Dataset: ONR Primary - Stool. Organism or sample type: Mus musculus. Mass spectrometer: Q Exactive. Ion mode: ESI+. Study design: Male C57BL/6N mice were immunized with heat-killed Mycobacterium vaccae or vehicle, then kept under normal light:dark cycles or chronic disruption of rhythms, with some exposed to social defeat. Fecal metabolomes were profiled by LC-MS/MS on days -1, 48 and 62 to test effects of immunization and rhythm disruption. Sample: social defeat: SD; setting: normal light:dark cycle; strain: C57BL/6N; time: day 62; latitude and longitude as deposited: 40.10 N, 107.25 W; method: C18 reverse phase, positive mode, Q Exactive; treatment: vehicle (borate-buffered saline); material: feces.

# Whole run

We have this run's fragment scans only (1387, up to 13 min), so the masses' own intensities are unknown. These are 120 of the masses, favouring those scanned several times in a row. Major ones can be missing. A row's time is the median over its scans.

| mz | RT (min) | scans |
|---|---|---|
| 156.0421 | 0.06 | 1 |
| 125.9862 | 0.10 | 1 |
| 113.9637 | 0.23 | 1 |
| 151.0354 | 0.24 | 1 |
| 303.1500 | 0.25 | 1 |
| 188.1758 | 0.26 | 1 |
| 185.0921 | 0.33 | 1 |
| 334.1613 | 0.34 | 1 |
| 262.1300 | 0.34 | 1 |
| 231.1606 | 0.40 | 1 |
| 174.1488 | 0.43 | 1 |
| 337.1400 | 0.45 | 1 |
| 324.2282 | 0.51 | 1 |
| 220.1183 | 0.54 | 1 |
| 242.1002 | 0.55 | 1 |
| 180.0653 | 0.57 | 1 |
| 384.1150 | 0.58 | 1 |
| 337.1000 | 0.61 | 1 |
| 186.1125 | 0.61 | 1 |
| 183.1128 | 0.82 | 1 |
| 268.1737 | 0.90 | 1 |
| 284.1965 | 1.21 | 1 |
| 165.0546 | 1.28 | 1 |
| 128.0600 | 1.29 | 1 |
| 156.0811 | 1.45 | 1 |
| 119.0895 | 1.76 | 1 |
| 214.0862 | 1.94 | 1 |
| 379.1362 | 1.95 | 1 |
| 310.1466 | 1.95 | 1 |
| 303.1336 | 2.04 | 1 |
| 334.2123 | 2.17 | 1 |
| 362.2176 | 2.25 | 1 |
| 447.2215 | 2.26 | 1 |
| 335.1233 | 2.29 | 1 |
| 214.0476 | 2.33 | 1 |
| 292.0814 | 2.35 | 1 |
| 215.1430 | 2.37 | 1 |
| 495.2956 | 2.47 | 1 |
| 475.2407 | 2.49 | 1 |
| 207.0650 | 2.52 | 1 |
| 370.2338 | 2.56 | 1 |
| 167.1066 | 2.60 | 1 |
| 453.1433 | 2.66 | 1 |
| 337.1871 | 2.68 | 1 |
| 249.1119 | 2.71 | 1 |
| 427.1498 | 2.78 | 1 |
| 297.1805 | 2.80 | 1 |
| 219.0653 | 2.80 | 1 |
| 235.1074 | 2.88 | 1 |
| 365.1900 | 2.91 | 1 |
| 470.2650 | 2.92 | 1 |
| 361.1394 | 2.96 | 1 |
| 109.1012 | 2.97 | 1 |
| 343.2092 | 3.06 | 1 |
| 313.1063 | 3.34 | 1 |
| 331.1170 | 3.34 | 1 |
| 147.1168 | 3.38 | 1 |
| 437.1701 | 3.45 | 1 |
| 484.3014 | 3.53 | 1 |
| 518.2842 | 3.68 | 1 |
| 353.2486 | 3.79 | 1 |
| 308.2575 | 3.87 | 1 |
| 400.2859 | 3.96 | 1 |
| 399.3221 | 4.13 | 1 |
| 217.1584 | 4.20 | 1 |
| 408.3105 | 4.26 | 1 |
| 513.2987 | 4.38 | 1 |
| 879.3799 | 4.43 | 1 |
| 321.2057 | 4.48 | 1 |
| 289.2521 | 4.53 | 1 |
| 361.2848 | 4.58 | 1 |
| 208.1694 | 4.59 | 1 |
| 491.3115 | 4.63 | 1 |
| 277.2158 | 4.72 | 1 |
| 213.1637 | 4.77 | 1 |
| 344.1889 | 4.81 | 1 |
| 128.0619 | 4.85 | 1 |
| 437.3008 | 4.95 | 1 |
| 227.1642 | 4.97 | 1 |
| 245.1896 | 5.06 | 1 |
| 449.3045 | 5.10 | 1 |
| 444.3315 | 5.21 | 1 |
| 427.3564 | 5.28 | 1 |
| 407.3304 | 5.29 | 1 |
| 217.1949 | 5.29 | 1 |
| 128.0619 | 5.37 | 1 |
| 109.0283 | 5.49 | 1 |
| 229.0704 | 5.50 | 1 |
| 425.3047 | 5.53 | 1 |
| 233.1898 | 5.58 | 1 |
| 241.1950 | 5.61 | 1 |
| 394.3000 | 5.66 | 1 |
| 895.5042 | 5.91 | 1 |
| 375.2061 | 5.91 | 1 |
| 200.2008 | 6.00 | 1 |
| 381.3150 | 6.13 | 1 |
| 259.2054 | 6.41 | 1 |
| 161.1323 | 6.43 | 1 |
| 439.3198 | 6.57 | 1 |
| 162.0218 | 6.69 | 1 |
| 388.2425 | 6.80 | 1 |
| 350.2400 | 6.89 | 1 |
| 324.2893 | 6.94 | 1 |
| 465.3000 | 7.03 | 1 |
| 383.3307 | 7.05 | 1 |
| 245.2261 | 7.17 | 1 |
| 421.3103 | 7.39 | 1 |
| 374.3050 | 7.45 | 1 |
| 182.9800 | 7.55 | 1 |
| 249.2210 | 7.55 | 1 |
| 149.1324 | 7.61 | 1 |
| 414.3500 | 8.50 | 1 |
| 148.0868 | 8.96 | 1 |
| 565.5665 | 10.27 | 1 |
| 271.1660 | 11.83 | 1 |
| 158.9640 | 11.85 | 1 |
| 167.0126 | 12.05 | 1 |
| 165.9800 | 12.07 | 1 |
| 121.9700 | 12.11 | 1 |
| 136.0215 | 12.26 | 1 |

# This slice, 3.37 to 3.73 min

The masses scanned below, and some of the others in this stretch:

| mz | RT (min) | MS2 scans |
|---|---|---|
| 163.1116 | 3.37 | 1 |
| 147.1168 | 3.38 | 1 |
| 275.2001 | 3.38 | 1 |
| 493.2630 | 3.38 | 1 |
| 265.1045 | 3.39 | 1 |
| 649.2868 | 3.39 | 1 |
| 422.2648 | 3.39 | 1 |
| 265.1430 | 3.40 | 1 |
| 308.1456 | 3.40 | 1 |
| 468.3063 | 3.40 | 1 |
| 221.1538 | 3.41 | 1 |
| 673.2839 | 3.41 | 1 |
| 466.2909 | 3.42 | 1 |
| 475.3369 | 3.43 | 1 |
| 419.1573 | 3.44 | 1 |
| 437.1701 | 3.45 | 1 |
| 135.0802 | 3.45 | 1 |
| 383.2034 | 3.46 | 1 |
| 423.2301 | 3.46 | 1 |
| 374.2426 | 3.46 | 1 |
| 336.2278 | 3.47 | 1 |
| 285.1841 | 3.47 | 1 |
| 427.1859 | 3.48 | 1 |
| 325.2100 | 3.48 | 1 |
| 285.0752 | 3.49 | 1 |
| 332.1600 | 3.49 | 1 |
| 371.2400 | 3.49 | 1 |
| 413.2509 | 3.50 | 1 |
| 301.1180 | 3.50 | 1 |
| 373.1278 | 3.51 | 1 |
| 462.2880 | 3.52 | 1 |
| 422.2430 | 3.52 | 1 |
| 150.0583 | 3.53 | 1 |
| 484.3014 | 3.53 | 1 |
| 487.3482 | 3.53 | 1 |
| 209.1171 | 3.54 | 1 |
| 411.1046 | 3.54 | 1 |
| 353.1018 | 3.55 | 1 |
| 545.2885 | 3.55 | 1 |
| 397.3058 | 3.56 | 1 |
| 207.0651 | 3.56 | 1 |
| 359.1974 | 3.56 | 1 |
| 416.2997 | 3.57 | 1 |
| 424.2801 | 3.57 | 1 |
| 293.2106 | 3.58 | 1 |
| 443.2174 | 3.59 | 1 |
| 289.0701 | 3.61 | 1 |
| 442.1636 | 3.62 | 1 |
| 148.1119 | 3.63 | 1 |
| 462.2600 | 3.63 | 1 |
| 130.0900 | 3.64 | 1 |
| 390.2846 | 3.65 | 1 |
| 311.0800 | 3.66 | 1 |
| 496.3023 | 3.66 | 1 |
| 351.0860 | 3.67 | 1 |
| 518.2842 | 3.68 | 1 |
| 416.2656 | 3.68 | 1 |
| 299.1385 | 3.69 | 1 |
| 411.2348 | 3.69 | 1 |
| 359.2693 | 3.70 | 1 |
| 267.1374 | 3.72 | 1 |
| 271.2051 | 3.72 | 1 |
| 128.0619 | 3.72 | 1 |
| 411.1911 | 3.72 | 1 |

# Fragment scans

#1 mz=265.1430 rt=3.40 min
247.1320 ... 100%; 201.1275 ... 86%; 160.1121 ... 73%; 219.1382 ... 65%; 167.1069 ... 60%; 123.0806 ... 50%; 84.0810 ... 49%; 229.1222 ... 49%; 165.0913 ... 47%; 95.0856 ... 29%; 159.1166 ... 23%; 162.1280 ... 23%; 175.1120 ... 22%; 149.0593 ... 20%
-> Neutral losses: H2O to 247.1320, 2 H2O to 229.1222, CH2O2 to 219.1382, CH2O2 + H2O to 201.1275. Small ions: 167.1069 C10H15O2+, 165.0913 C10H13O2+, 162.1280 C11H16N+, 160.1121 C11H14N+, 159.1166 C12H15+, 123.0806 C8H11O+, 95.0856 C7H11+, 84.0810 C5H10N+. No formula scored well. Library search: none.

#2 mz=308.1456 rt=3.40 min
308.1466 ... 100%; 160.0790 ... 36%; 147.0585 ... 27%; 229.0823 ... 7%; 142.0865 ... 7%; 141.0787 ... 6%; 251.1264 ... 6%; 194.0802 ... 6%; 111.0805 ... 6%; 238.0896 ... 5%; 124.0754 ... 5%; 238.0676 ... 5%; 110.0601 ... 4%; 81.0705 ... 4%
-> Best ion formula, uncertain: C14H23NNaO5+. This scan alone may not settle the call.

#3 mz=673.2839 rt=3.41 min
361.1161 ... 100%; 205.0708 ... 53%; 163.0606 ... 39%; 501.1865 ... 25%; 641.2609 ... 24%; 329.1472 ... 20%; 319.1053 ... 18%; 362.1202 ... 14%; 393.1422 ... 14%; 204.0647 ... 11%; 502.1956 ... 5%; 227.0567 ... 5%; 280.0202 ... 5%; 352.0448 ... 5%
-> C34H42N4NaO9+; most likely C34H42N4O9 as [M+Na]+. No structure assigned. This ion alone may not settle the call. Confidence 0.77.
Peak formulas, by exact mass: 204.0647 C11H10NO3+ | 205.0708 C8H13O6+ | 227.0567 C11H7N4O2+ | 280.0202 C10H6N3O7+ | 319.1053 C17H16N2NaO3+ | 329.1472 C16H22N2NaO4+ | 352.0448 C18H10NO7+ | 361.1161 C19H18N2NaO4+ | 393.1422 C20H22N2NaO5+ | 501.1865 C25H29N2O9+

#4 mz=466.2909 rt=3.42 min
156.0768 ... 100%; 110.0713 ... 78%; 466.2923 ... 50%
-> Best ion formula, uncertain: C24H40N3O6+. Confidence 0.64.
Peak formulas, by exact mass: 110.0713 C5H8N3+ | 156.0768 C6H10N3O2+ | 466.2923 C24H40N3O6+ precursor

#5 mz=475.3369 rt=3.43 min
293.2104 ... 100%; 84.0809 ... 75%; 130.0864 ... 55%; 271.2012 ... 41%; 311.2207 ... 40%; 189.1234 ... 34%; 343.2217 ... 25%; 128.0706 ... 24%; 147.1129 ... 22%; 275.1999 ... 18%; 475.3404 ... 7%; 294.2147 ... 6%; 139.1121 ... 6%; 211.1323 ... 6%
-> Best ion formula, uncertain: C24H47N2O7+. Confidence 0.59.
Peak formulas, by exact mass: 84.0809 C5H10N+ | 128.0706 C6H10NO2+ | 130.0864 C6H12NO2+ | 139.1121 C9H15O+ | 147.1129 C6H15N2O2+ | 189.1234 C8H17N2O3+ | 211.1323 C12H19O3+ | 271.2012 C14H27N2O3+ | 311.2207 C18H31O4+ | 343.2217 C17H31N2O5+ | 475.3404 C24H47N2O7+ precursor

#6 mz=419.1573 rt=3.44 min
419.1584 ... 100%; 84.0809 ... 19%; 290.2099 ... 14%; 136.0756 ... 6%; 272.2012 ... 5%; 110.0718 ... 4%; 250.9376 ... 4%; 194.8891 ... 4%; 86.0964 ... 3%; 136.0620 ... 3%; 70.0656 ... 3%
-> [M+Na]+ of C22H24N2O5, probably O=C(C=Cc1ccc(O)cc1)NCCCCNC(=O)C=Cc1ccc(O)c(O)c1. Confidence 0.70. Class: Cinnamic acids and derivatives. This ion alone may not settle the call.
Peak formulas, by exact mass: 70.0656 C4H8N+ | 84.0809 C5H10N+ | 86.0964 C5H12N+ | 136.0756 C8H10NO+ | 419.1584 C22H24N2NaO5+ precursor

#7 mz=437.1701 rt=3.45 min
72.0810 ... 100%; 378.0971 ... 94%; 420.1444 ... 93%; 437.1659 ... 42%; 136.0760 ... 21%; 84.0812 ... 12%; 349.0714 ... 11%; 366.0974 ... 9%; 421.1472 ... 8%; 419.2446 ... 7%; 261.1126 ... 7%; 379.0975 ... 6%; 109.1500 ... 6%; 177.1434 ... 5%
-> Best ion formula, uncertain: C24H25N2O6+. Confidence 0.82.
Peak formulas, by exact mass: 72.0810 C4H10N+ | 84.0812 C5H10N+ | 136.0760 C8H10NO+ | 261.1126 C15H17O4+ | 349.0714 C20H13O6+ (loss of C4H12N2) | 366.0974 C20H16NO6+ (loss of C4H9N) | 378.0971 C21H16NO6+ (loss of C3H9N) | 420.1444 C24H22NO6+ (loss of NH3) | 437.1659 C24H25N2O6+ precursor

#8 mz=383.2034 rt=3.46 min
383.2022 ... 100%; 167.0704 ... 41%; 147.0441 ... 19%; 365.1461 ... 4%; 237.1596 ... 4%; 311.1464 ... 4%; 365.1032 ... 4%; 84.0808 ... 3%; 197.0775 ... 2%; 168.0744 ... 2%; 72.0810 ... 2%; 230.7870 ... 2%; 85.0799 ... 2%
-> Small ions: 167.0704 C9H11O3+, 84.0808 C5H10N+. No formula scored well. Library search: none.

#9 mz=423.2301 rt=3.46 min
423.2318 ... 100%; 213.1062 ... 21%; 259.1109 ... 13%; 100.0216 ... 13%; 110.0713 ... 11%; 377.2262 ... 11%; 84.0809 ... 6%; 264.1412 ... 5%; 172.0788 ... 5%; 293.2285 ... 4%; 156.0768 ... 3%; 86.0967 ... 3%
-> Neutral losses: CH2O2 to 377.2262. Small ions: 156.0768 C6H10N3O2+, 110.0713 C5H8N3+, 86.0967 C5H12N+, 84.0809 C5H10N+. No formula scored well. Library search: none.

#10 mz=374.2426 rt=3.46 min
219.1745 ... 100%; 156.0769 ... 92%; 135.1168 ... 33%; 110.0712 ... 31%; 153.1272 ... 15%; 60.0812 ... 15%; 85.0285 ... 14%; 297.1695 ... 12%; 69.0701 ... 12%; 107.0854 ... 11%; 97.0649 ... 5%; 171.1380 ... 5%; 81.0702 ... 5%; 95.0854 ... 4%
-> C21H32N3O3+; most likely C21H31N3O3 as [M+H]+. No structure assigned. This scan alone may not settle the call. Confidence 0.87.
Peak formulas, by exact mass: 60.0812 C3H10N+ | 69.0701 C5H9+ | 81.0702 C6H9+ | 85.0285 C4H5O2+ | 95.0854 C7H11+ | 97.0649 C6H9O+ | 107.0854 C8H11+ | 110.0712 C5H8N3+ | 135.1168 C10H15+ | 153.1272 C10H17O+ | 156.0769 C6H10N3O2+ | 171.1380 C10H19O2+ | 219.1745 C15H23O+
Candidates for C21H31N3O3 [M+H]+, with the chance of each: CC(C)(C)c1cc(CNC(Cc2cnc[nH]2)C(=O)O)cc(C(C)(C)C)c1O (in silico): 0.16 | something else: 0.84

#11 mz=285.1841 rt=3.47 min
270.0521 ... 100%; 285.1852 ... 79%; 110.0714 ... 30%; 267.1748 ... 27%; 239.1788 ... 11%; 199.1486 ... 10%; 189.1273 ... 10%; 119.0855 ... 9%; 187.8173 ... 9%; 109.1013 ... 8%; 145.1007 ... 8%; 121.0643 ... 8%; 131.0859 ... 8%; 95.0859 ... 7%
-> Composition C19H25O2+; not identified further. This scan alone may not settle the call.

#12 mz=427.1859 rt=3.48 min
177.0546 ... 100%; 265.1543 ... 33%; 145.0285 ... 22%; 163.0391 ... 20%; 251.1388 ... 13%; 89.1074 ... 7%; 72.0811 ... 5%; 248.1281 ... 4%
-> C23H27N2O6+; most likely C23H26N2O6 as [M+H]+. No structure assigned. Confidence 1.00.
Peak formulas, by exact mass: 72.0811 C4H10N+ | 89.1074 C4H13N2+ | 145.0285 C9H5O2+ | 163.0391 C9H7O3+ | 177.0546 C10H9O3+ | 248.1281 C14H18NO3+ | 251.1388 C13H19N2O3+ | 265.1543 C14H21N2O3+
Candidates for C23H26N2O6 [M+H]+, with the chance of each: COc1cc(C=CC(=O)NCCCCNC(=O)C=Cc2ccc(O)c(O)c2)ccc1O (in silico): 0.20 | something else: 0.80

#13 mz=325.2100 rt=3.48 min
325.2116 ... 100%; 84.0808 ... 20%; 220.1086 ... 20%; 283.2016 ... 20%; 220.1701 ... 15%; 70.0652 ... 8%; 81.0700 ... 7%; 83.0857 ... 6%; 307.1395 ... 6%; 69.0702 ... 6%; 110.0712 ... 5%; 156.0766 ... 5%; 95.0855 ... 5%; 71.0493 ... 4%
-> Small ions: 110.0712 C5H8N3+, 95.0855 C7H11+, 84.0808 C5H10N+, 83.0857 C6H11+, 81.0700 C6H9+, 71.0493 C4H7O+, 70.0652 C4H8N+, 69.0702 C5H9+. No formula scored well. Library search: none.

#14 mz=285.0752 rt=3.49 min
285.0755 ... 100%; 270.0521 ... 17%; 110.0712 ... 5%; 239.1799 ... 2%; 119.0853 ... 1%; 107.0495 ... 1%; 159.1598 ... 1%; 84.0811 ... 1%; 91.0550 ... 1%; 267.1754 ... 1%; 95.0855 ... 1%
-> Tentatively Oroxylin A, COc1c(O)cc2oc(-c3ccccc3)cc(=O)c2c1O or a related isomer (C16H12O5, [M+H]+). Confidence 0.53.
Peak formulas, by exact mass: 91.0550 C7H7+ | 107.0495 C7H7O+ | 270.0521 C15H10O5+• | 285.0755 C16H13O5+ precursor
Candidates for C16H12O5 [M+H]+, with the chance of each: Oroxylin A, COc1c(O)cc2oc(-c3ccccc3)cc(=O)c2c1O: 0.31 | wogonin, COc1c(O)cc(O)c2c(=O)cc(-c3ccccc3)oc12: 0.06 | Genkwanin, COc1cc(O)c2c(=O)cc(-c3ccc(O)cc3)oc2c1: 0.05 | Negletein, COc1cc2oc(-c3ccccc3)cc(=O)c2c(O)c1O: 0.05 | something else: 0.53

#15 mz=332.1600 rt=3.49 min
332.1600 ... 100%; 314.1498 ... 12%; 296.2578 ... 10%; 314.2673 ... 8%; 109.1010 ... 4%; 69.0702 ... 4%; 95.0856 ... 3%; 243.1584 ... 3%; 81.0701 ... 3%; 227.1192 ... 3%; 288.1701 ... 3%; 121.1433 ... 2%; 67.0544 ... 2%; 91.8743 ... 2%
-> Best ion formula, uncertain: C17H22N3O4+. The call may need more than this one scan. Confidence 0.63.
Peak formulas, by exact mass: 67.0544 C5H7+ | 69.0702 C5H9+ | 81.0701 C6H9+ | 95.0856 C7H11+ | 109.1010 C8H13+ | 288.1701 C16H22N3O2+ (loss of CO2) | 314.1498 C17H20N3O3+ (loss of H2O) | 332.1600 C17H22N3O4+ precursor

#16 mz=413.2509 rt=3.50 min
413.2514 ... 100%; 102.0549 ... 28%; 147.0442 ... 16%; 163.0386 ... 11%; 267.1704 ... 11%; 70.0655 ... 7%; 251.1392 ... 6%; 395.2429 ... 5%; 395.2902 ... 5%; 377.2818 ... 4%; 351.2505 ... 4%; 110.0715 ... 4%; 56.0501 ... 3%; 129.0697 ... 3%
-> Small ions: 129.0697 C10H9+, 110.0715 C5H8N3+, 102.0549 C4H8NO2+, 70.0655 C4H8N+, 56.0501 C3H6N+. No formula scored well. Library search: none.

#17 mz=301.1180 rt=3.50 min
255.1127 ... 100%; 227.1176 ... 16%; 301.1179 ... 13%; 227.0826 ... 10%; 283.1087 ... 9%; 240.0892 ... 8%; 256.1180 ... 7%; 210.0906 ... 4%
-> C16H17N2O4+; most likely C16H16N2O4 as [M+H]+. No structure assigned. Confidence 0.83.
Peak formulas, by exact mass: 210.0906 C14H12NO+ (loss of C2H5NO3) | 227.1176 C14H15N2O+ (loss of C2H2O3) | 255.1127 C15H15N2O2+ (loss of CH2O2) | 283.1087 C16H15N2O3+ (loss of H2O) | 301.1179 C16H17N2O4+ precursor
Candidates for C16H16N2O4 [M+H]+, with the chance of each: C=CC1=C(C)C(=CC2=C(C)C(=CCC(=O)O)C(=O)N2)NC1=O (in silico): 0.05 | C=CC1=C(C)C(=O)NC1=CC1=C(C)C(=CCC(=O)O)C(=O)N1 (in silico): 0.05 | something else: 0.90

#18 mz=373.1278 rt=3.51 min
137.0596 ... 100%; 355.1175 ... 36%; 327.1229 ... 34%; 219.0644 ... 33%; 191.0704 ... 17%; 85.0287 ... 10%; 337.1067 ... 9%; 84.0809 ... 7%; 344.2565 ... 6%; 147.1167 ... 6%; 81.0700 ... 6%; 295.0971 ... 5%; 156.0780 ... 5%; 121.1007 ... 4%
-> C20H21O7+; most likely C20H20O7 as [M+H]+. No structure assigned. Confidence 0.84.
Peak formulas, by exact mass: 81.0700 C6H9+ | 85.0287 C4H5O2+ | 121.1007 C9H13+ | 137.0596 C8H9O2+ | 147.1167 C11H15+ | 191.0704 C11H11O3+ | 219.0644 C12H11O4+ | 295.0971 C18H15O4+ (loss of C2H6O3) | 327.1229 C19H19O5+ (loss of CH2O2) | 337.1067 C20H17O5+ (loss of 2 H2O) | 355.1175 C20H19O6+ (loss of H2O)

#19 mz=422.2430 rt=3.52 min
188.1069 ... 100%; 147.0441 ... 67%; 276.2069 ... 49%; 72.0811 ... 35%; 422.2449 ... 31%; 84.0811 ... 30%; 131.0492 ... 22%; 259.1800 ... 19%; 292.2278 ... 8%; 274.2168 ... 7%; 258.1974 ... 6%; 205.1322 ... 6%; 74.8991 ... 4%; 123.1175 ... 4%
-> C25H32N3O3+; most likely C25H31N3O3 as [M+H]+. No structure assigned. Confidence 0.93.
Peak formulas, by exact mass: 72.0811 C4H10N+ | 84.0811 C5H10N+ | 123.1175 C9H15+ | 131.0492 C9H7O+ | 147.0441 C9H7O2+ | 188.1069 C12H14NO+ | 258.1974 C16H24N3+ | 259.1800 C16H23N2O+ | 274.2168 C18H28NO+ | 276.2069 C16H26N3O+ | 422.2449 C25H32N3O3+ precursor

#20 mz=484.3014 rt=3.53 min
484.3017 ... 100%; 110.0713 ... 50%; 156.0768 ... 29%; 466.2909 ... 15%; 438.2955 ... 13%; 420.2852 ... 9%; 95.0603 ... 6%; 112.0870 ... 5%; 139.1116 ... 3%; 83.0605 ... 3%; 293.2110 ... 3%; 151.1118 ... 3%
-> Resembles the [M+H]+ spectrum of a known compound (CCCCCCCCCCCC(=O)NC(Cc1c[nH]cn1)C(=O)O, m/z 338.2438); the precursor differs by +C6H10O4. Formula C24H41N3O7, [M+H]+. The link is tentative.
Peak formulas, by exact mass: 83.0605 C4H7N2+ | 95.0603 C5H7N2+ | 110.0713 C5H8N3+ | 112.0870 C5H10N3+ | 156.0768 C6H10N3O2+ | 438.2955 C23H40N3O5+ (loss of CH2O2) | 466.2909 C24H40N3O6+ (loss of H2O) | 484.3017 C24H42N3O7+ precursor

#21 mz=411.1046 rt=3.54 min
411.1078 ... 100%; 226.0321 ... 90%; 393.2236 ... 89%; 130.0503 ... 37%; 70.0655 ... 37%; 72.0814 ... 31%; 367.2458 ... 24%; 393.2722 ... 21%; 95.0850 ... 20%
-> Small ions: 130.0503 C5H8NO3+, 95.0850 C7H11+, 72.0814 C4H10N+, 70.0655 C4H8N+. No formula scored well. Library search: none.

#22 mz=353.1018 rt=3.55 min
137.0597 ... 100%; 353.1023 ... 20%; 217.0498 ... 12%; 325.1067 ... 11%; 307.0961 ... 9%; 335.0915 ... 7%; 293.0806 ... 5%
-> Composition C20H17O6+; not identified further. Confidence 0.98.
Peak formulas, by exact mass: 137.0597 C8H9O2+ | 217.0498 C12H9O4+ | 293.0806 C18H13O4+ (loss of C2H4O2) | 307.0961 C19H15O4+ (loss of CH2O2) | 325.1067 C19H17O5+ (loss of CO) | 335.0915 C20H15O5+ (loss of H2O) | 353.1023 C20H17O6+ precursor

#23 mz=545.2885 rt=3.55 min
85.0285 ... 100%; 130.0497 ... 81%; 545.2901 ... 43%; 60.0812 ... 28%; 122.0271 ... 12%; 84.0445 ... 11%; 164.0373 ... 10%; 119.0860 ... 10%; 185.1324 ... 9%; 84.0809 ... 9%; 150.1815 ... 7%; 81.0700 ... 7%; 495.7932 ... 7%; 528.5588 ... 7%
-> Small ions: 130.0497 C5H8NO3+, 119.0860 C9H11+, 85.0285 C4H5O2+, 84.0809 C5H10N+, 84.0445 C4H6NO+, 81.0700 C6H9+, 60.0812 C3H10N+. No formula scored well. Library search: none.

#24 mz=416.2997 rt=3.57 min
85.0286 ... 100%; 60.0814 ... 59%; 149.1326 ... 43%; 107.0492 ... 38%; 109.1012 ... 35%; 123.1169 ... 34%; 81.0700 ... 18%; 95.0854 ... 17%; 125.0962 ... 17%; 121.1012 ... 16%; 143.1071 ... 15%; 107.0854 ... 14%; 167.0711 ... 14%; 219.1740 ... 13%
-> [M+H]+ of CAR 15:1;O2, C22H41NO6 (rule-based lipid annotation).
Peak formulas, by exact mass: 60.0814 C3H10N+ | 81.0700 C6H9+ | 85.0286 C4H5O2+ | 95.0854 C7H11+ | 107.0492 C7H7O+ | 107.0854 C8H11+ | 109.1012 C8H13+ | 121.1012 C9H13+ | 123.1169 C9H15+ | 125.0962 C8H13O+ | 143.1071 C8H15O2+ | 149.1326 C11H17+ | 167.0711 C9H11O3+ | 219.1740 C15H23O+

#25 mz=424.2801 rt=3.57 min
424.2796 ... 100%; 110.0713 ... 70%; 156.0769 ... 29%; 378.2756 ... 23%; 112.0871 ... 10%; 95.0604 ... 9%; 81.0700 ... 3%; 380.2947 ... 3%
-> C22H38N3O5+; most likely C22H37N3O5 as [M+H]+. No structure assigned. Confidence 0.90.
Peak formulas, by exact mass: 81.0700 C6H9+ | 95.0604 C5H7N2+ | 110.0713 C5H8N3+ | 112.0871 C5H10N3+ | 156.0769 C6H10N3O2+ | 378.2756 C21H36N3O3+ (loss of CH2O2) | 424.2796 C22H38N3O5+ precursor
Candidates for C22H37N3O5 [M+H]+, with the chance of each: O=C(O)CCCCCCCCCCCCCCC(=O)NC(Cc1cnc[nH]1)C(=O)O (in silico): 0.18 | something else: 0.82

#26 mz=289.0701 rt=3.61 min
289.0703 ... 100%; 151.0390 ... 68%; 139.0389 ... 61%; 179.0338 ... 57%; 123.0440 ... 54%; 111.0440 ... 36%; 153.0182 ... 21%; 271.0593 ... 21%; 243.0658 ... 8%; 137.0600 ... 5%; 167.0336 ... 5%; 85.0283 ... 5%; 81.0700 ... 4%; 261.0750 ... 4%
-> C15H13O6+; most likely C15H12O6 as [M+H]+. No structure assigned. Confidence 0.99.
Peak formulas, by exact mass: 85.0283 C4H5O2+ | 111.0440 C6H7O2+ | 123.0440 C7H7O2+ | 137.0600 C8H9O2+ | 139.0389 C7H7O3+ | 151.0390 C8H7O3+ | 153.0182 C7H5O4+ | 167.0336 C8H7O4+ | 179.0338 C9H7O4+ | 243.0658 C14H11O4+ (loss of CH2O2) | 261.0750 C14H13O5+ (loss of CO) | 271.0593 C15H11O5+ (loss of H2O) | 289.0703 C15H13O6+ precursor

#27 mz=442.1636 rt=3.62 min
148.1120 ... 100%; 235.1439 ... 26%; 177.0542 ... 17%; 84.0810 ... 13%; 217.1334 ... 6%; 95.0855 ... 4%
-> Tentative formulas, best first: C19H28N3O7S+ 0.55. The first would be C19H27N3O7S as [M+H]+. Under C19H28N3O7S+: assigned product ions: 235.1439 C13H19N2O2+, 217.1334 C13H17N2O+, 177.0542 C10H9O3+, 148.1120 C10H14N+, 95.0855 C7H11+, 84.0810 C5H10N+. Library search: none.

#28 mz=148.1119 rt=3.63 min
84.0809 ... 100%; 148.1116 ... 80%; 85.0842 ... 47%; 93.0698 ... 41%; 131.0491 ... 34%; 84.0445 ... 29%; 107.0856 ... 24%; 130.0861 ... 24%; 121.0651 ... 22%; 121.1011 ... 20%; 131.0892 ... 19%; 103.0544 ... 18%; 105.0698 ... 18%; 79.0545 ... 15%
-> Composition C10H14N+; not identified further. Confidence 0.92.
Peak formulas, by exact mass: 79.0545 C6H7+ (loss of C4H7N) | 84.0809 C5H10N+ (loss of C5H4) | 93.0698 C7H9+ (loss of C3H5N) | 103.0544 C8H7+ (loss of C2H7N) | 105.0698 C8H9+ (loss of C2H5N) | 107.0856 C8H11+ (loss of C2H3N) | 121.1011 C9H13+ (loss of HCN) | 148.1116 C10H14N+ precursor

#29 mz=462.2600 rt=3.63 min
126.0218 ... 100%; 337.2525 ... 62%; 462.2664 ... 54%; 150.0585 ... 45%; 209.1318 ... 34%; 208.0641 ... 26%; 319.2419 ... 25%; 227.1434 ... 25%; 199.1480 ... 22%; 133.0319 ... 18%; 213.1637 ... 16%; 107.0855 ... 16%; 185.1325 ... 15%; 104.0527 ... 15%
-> Small ions: 107.0855 C8H11+. No formula scored well. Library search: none.

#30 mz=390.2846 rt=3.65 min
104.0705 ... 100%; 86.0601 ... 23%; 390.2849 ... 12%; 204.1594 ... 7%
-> Best ion formula, uncertain: C20H40NO6+. This ion alone may not settle the call. Confidence 0.61.
Peak formulas, by exact mass: 204.1594 C10H22NO3+ | 390.2849 C20H40NO6+ precursor

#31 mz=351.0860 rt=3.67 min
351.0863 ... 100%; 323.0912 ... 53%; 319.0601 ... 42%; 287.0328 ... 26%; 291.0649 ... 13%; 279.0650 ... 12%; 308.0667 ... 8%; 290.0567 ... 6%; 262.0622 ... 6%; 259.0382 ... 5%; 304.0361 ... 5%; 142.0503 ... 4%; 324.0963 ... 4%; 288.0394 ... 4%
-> Composition C20H15O6+; not identified further. Confidence 0.95.
Peak formulas, by exact mass: 262.0622 C17H10O3+• | 279.0650 C17H11O4+ (loss of C3H4O2) | 290.0567 C18H10O4+• | 291.0649 C18H11O4+ (loss of C2H4O2) | 319.0601 C19H11O5+ (loss of CH4O) | 323.0912 C19H15O5+ (loss of CO) | 351.0863 C20H15O6+ precursor

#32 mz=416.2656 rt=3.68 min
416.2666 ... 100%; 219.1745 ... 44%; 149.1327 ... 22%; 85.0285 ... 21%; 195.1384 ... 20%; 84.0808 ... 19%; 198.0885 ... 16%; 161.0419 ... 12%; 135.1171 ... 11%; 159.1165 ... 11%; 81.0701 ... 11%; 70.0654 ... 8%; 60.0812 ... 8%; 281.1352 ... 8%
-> Small ions: 159.1165 C12H15+, 149.1327 C11H17+, 135.1171 C10H15+, 85.0285 C4H5O2+, 84.0808 C5H10N+, 81.0701 C6H9+, 70.0654 C4H8N+, 60.0812 C3H10N+. No formula scored well. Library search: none.

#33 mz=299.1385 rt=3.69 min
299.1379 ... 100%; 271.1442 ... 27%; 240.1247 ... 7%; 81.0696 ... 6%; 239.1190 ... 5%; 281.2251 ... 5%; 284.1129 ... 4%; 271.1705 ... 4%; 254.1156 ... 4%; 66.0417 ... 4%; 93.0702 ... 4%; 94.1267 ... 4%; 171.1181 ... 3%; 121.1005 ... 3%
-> Best ion formula, uncertain: C17H19N2O3+. Confidence 0.84.
Peak formulas, by exact mass: 81.0696 C6H9+ | 93.0702 C7H9+ | 121.1005 C9H13+ | 271.1442 C16H19N2O2+ (loss of CO) | 299.1379 C17H19N2O3+ precursor
Candidates for C17H18N2O3 [M+H]+, with the chance of each: COC(=O)C1CC2C(=O)N3Cc4ccccc4C=C3C1N2C: 0.10 | something else: 0.90

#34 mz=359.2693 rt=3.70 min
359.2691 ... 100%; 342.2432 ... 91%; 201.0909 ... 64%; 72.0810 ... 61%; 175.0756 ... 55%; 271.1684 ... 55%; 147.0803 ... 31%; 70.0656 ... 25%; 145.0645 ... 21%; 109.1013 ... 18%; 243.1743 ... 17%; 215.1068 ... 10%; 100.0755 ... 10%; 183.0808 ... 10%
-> Best ion formula, uncertain: C22H35N2O2+. This scan alone may not settle the call. Confidence 0.72.
Peak formulas, by exact mass: 70.0656 C4H8N+ | 72.0810 C4H10N+ | 100.0755 C5H10NO+ | 109.1013 C8H13+ | 145.0645 C10H9O+ | 147.0803 C10H11O+ | 175.0756 C11H11O2+ | 183.0808 C13H11O+ | 201.0909 C13H13O2+ | 215.1068 C14H15O2+ | 243.1743 C17H23O+ | 271.1684 C18H23O2+ (loss of C4H12N2) | 342.2432 C22H32NO2+ (loss of NH3) | 359.2691 C22H35N2O2+ precursor

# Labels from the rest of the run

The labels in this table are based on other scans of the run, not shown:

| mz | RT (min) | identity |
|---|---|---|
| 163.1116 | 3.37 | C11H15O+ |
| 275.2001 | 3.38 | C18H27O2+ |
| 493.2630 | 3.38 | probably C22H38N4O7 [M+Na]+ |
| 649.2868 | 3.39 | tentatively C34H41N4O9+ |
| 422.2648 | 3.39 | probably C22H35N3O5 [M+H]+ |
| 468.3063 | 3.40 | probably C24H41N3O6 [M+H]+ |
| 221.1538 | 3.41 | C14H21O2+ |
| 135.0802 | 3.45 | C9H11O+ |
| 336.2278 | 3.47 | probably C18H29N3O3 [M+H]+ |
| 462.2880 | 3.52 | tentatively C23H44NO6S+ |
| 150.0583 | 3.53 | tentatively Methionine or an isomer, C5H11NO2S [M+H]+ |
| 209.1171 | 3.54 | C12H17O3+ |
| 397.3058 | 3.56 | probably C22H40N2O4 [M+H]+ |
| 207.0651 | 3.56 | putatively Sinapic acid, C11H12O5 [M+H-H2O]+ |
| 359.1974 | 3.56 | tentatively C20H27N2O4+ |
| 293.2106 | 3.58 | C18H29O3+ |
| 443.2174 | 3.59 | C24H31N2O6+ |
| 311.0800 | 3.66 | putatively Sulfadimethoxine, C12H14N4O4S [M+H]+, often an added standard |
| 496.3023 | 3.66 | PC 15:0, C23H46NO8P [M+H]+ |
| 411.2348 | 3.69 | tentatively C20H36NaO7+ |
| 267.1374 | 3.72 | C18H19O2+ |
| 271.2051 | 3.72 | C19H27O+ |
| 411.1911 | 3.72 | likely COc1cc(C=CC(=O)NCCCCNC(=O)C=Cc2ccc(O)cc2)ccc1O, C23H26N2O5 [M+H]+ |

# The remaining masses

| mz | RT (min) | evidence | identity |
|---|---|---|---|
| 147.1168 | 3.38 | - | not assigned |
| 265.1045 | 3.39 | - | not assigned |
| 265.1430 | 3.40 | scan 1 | not assigned |
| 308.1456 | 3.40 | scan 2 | tentatively C14H23NNaO5+ |
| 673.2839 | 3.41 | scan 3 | probably C34H42N4O9 [M+Na]+ |
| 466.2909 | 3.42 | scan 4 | tentatively C24H40N3O6+ |
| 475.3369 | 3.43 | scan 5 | tentatively C24H47N2O7+ |
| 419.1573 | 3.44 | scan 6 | likely O=C(C=Cc1ccc(O)cc1)NCCCCNC(=O)C=Cc1ccc(O)c(O)c1, C22H24N2O5 [M+Na]+ |
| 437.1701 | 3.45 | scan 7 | tentatively C24H25N2O6+ |
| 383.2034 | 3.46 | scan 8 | not assigned |
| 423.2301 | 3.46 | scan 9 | not assigned |
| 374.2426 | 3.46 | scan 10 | probably C21H31N3O3 [M+H]+ |
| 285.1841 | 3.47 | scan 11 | probably C19H25O2+ |
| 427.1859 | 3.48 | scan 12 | probably C23H26N2O6 [M+H]+ |
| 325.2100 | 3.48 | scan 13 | not assigned |
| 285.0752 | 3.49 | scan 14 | tentatively Oroxylin A or an isomer, C16H12O5 [M+H]+ |
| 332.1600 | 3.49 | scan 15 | tentatively C17H22N3O4+ |
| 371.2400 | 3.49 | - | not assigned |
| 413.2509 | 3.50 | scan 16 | not assigned |
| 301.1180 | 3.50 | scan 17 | probably C16H16N2O4 [M+H]+ |
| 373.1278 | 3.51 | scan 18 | probably C20H20O7 [M+H]+ |
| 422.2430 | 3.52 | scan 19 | probably C25H31N3O3 [M+H]+ |
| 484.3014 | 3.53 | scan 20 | probably C24H41N3O7 [M+H]+ |
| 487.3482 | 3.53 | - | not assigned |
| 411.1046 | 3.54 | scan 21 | not assigned |
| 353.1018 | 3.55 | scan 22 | C20H17O6+ |
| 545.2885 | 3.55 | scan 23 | not assigned |
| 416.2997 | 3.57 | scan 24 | CAR 15:1;O2, C22H41NO6 [M+H]+ |
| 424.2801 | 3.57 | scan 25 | probably C22H37N3O5 [M+H]+ |
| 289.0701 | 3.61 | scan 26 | probably C15H12O6 [M+H]+ |
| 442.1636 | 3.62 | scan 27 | not assigned |
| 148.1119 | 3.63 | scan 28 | C10H14N+ |
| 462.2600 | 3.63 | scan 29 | not assigned |
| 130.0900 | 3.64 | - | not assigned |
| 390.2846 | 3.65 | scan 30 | tentatively C20H40NO6+ |
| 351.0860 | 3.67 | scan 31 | C20H15O6+ |
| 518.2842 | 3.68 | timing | probably [M+Na]+ of the molecule that gives 496.3023 (PC 15:0) |
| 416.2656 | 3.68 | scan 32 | not assigned |
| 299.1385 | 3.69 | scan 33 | tentatively C17H19N2O3+ |
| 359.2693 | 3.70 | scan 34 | tentatively C22H35N2O2+ |
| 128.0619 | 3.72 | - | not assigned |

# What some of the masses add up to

- At 3.66 min, 2 masses probably come from one molecule, PC 15:0 (C23H46NO8P): 496.3023 [M+H]+ and 518.2842 [M+Na]+.